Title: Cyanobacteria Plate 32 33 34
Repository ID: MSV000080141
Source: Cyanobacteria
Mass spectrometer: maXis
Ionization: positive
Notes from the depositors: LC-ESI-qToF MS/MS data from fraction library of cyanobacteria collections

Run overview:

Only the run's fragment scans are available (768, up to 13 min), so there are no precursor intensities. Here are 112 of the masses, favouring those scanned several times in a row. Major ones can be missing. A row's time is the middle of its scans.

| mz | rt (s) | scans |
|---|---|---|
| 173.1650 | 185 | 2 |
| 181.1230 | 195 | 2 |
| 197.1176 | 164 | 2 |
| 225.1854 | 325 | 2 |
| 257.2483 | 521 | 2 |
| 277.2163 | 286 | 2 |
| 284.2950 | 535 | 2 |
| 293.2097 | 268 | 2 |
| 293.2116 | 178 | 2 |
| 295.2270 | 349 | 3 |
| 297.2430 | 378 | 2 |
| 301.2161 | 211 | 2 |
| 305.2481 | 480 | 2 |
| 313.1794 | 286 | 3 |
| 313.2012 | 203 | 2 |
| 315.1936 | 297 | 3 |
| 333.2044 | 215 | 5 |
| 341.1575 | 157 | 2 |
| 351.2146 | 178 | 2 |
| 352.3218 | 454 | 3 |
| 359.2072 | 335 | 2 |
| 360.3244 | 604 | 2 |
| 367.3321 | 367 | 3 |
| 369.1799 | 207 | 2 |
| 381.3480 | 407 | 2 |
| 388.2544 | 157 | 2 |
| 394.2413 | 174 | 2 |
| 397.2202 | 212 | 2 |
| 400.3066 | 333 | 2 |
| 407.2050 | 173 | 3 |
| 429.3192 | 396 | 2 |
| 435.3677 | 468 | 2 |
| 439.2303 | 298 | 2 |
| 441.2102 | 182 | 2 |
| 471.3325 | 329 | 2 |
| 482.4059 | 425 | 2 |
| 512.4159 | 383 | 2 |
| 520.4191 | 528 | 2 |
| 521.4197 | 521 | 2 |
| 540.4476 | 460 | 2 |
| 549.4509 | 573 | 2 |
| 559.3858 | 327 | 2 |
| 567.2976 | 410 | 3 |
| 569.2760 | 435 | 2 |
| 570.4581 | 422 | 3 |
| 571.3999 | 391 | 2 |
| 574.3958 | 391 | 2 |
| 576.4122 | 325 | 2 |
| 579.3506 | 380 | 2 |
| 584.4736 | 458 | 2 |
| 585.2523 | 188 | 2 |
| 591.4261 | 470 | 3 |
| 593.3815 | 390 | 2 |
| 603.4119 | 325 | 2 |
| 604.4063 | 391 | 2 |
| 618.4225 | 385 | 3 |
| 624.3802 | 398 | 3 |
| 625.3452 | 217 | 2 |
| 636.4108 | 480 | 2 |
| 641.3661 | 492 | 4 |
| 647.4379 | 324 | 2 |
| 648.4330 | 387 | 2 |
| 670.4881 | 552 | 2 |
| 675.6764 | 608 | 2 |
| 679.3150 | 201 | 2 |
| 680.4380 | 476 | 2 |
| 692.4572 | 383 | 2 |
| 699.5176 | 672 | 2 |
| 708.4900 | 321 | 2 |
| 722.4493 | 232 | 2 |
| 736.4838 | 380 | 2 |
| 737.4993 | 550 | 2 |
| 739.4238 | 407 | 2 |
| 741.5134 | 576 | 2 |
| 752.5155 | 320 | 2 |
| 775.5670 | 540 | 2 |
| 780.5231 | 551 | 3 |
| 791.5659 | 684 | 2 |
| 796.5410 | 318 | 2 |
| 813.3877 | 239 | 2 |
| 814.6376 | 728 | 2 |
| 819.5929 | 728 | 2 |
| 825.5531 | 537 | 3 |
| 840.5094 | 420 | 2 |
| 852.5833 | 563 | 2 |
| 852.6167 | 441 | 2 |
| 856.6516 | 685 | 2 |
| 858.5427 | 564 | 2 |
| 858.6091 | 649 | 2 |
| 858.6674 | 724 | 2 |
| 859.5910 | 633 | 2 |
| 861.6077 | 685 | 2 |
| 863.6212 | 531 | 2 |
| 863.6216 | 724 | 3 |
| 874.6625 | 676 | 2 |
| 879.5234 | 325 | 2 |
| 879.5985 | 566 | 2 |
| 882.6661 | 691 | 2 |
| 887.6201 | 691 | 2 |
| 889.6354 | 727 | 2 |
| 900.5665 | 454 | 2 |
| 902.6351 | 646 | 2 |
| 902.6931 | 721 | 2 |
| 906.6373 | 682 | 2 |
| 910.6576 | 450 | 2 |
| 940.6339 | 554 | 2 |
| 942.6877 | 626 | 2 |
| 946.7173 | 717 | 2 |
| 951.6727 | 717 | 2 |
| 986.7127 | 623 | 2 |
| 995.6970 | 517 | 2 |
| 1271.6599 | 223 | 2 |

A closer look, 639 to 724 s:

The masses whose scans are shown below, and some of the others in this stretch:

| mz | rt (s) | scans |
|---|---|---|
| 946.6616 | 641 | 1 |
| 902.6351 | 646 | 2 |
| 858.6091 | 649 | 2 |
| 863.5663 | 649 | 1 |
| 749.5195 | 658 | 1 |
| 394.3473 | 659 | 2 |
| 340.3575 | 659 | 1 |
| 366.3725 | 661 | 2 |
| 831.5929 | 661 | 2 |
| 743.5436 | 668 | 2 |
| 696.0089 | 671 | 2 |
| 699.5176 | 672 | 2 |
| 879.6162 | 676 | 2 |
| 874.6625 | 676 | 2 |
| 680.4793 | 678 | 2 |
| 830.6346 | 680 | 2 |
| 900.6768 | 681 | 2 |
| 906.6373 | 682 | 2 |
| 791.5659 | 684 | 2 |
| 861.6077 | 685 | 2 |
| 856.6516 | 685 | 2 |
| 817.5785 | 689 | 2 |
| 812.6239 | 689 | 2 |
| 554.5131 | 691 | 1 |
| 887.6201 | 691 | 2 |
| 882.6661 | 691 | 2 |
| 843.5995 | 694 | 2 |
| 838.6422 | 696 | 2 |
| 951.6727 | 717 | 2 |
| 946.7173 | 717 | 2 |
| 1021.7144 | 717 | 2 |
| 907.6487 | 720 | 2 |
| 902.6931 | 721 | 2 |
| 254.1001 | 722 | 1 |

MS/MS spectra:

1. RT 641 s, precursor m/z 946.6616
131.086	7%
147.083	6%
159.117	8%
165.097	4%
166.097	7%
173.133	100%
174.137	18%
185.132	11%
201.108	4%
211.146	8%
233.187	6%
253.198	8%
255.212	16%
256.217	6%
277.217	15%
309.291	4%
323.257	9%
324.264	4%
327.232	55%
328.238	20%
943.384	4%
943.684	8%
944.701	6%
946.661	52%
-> Fragments with one fitting formula: 173.133 C13H17+, 159.117 C12H15+, 131.086 C10H11+.

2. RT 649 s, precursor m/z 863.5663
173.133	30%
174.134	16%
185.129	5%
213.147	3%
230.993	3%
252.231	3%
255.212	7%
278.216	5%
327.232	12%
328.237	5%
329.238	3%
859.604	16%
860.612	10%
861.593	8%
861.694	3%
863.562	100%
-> Fragments with one fitting formula: 174.134 C6H16N5O+, 173.133 C13H17+.

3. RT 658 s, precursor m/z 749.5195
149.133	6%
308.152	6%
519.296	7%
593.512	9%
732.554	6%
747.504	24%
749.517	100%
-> Tentative composition C43H73O10+.

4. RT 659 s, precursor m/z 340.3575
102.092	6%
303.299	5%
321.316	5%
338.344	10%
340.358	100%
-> The ion is C22H46NO+.

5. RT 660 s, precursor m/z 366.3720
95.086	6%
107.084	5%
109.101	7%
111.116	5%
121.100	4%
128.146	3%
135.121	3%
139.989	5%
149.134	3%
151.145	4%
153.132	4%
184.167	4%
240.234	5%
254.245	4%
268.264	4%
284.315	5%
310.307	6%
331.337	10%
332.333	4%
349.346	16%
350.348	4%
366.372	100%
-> [M+H]+ of FA 24:1 amide, C24H47NO.
Peak assignments: 366.372 = precursor; 349.346 = C24H45O+ (loss of NH3); 331.337 = C24H43+ (loss of H2O + NH3); 268.264 = C17H34NO+ (loss of C7H14); 240.234 = C15H30NO+ (loss of C9H18); 111.116 = C8H15+; 109.101 = C8H13+; 107.084 = C8H11+; 95.086 = C7H11+

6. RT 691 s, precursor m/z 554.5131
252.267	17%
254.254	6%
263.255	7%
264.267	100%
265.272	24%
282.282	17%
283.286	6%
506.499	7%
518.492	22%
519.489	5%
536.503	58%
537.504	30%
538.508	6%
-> Tentatively the lipid Cer 34:1;O3 (C34H67NO4, [M+H]+).
Peak assignments: 536.503 = C34H66NO3+ (loss of H2O); 518.492 = C34H64NO2+ (loss of 2 H2O); 264.267 = C18H34N+; 252.267 = C17H34N+

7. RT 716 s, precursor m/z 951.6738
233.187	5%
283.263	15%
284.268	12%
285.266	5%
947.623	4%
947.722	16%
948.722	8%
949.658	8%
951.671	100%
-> Tentative composition C52H96NaO13+. This ion alone may not settle the call.

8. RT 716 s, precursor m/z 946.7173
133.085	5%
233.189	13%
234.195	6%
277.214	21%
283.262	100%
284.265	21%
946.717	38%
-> Tentatively CCCCCCCCCCCCCCCC(=O)OCCOCCOCCOCCOCCOCCOCCOCCOCCOCCOCCOc1ccc(CCCCCCCC)cc1 or a related isomer (C52H96O13, [M+NH4]+). Likely class: Benzene and substituted derivatives.
Peak assignments: 946.717 = precursor; 283.262 = C18H35O2+; 233.189 = C16H25O+

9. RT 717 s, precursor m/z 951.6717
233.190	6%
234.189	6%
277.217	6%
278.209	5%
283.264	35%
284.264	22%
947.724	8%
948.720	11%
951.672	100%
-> Elutes with scan 8, and the two masses fit one molecule, C52H96O13, as [M+NH4]+ there and [M+Na]+ here. Tentatively CCCCCCCCCCCCCCCC(=O)OCCOCCOCCOCCOCCOCCOCCOCCOCCOCCOCCOc1ccc(CCCCCCCC)cc1 or a related isomer (C52H96O13, [M+Na]+). This ion alone may not settle the call.
Peak assignments: 951.672 = precursor; 283.264 = C18H35O2+; 277.217 = C18H29O2+; 233.190 = C16H25O+

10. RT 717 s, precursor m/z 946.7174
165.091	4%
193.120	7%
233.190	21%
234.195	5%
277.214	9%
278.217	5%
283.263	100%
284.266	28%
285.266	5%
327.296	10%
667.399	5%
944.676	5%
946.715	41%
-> Tentatively CCCCCCCCCCCCCCCC(=O)OCCOCCOCCOCCOCCOCCOCCOCCOCCOCCOCCOc1ccc(CCCCCCCC)cc1 or a related isomer (C52H96O13, [M+NH4]+).
Peak assignments: 946.715 = precursor; 283.263 = C18H35O2+; 277.214 = C18H29O2+; 233.190 = C16H25O+

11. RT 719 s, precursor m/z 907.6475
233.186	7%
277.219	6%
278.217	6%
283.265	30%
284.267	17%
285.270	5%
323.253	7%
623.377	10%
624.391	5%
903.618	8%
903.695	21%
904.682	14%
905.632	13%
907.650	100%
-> The ion is C50H92NaO12+. This ion alone may not settle the call.

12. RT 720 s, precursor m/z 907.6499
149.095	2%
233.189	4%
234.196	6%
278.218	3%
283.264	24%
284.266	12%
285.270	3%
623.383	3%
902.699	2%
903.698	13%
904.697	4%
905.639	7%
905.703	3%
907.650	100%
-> The ion is C50H92NaO12+. This ion alone may not settle the call.

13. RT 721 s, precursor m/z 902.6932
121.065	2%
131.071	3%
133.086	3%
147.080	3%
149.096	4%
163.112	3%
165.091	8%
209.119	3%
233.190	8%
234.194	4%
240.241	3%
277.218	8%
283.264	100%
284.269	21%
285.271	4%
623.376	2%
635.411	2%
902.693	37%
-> Tentatively CCCCCCCCCCCCCCCC(=O)OCCOCCOCCOCCOCCOCCOCCOCCOCCOCCOc1ccc(CCCCCCCC)cc1 or a related isomer (C50H92O12, [M+NH4]+).
Peak assignments: 902.693 = precursor; 283.264 = C18H35O2+; 233.190 = C16H25O+; 165.091 = C10H13O2+

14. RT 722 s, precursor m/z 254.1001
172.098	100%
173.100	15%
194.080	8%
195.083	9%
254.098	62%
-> Ion C10H17NNaO5+, likely [M+Na]+ of C10H17NO5; structure open. Likely class: Carboxylic acids and derivatives.
Ranked candidates for C10H17NO5 [M+Na]+: 2-[acetyl(2-acetyloxyethyl)amino]ethyl acetate, CC(=O)OCCN(CCOC(C)=O)C(C)=O: 0.23; CC(=O)OC1CN2CCC(O)C2C(O)C1O: 0.07; (2-acetamido-3-acetyloxy-2-methylpropyl) acetate, CC(=O)NC(C)(COC(C)=O)COC(C)=O: 0.05; CC(=O)OC1CCN2CC(O)C(O)C(O)C12: 0.04; something else: 0.61
Peak assignments: 254.098 = precursor; 194.080 = C10H12NO3+; 172.098 = C8H14NO3+ (loss of C2H3NaO2)

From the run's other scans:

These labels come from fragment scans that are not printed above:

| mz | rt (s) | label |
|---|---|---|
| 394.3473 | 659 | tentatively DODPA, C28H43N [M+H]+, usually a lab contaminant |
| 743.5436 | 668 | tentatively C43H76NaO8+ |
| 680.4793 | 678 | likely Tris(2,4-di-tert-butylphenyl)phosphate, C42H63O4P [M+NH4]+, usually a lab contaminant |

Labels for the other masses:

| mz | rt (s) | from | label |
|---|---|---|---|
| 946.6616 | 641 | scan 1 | not assigned |
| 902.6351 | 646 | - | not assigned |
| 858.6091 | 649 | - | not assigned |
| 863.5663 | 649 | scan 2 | not assigned |
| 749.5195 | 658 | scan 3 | tentatively C43H73O10+ |
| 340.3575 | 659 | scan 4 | probably C22H46NO+ |
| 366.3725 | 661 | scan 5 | FA 24:1 amide, C24H47NO [M+H]+, usually a lab contaminant |
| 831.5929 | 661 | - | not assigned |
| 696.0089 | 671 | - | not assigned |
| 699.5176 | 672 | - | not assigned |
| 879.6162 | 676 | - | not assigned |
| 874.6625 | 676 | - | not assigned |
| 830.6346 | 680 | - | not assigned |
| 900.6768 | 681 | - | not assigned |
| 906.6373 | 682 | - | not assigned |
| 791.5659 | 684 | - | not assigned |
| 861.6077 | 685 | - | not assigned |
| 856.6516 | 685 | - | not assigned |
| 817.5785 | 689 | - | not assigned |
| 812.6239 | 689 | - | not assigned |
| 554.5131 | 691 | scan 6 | tentatively Cer 34:1;O3, C34H67NO4 [M+H]+ |
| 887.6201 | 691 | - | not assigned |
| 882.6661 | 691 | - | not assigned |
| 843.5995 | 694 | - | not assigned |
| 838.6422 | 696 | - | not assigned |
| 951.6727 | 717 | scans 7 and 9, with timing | probably [M+Na]+ of the molecule that gives 946.7173 (C52H96O13), usually a lab contaminant |
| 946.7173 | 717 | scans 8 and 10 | tentatively CCCCCCCCCCCCCCCC(=O)OCCOCCOCCOCCOCCOCCOCCOCCOCCOCCOCCOc1ccc(CCCCCCCC)cc1 or an isomer, C52H96O13 [M+NH4]+, usually a lab contaminant |
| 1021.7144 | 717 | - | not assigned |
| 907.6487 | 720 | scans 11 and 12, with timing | probably [M+Na]+ of the molecule that gives 902.6931 (C50H92O12), usually a lab contaminant |
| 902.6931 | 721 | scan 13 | tentatively CCCCCCCCCCCCCCCC(=O)OCCOCCOCCOCCOCCOCCOCCOCCOCCOCCOc1ccc(CCCCCCCC)cc1 or an isomer, C50H92O12 [M+NH4]+, usually a lab contaminant |
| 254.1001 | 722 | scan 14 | probably C10H17NO5 [M+Na]+ |

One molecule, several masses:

- At 717 s, 2 masses probably come from one molecule, tentatively CCCCCCCCCCCCCCCC(=O)OCCOCCOCCOCCOCCOCCOCCOCCOCCOCCOCCOc1ccc(CCCCCCCC)cc1 or an isomer (C52H96O13), usually a lab contaminant: 946.7173 [M+NH4]+ and 951.6727 [M+Na]+.
- At 721 s, 2 masses probably come from one molecule, tentatively CCCCCCCCCCCCCCCC(=O)OCCOCCOCCOCCOCCOCCOCCOCCOCCOCCOc1ccc(CCCCCCCC)cc1 or an isomer (C50H92O12), usually a lab contaminant: 902.6931 [M+NH4]+ and 907.6487 [M+Na]+.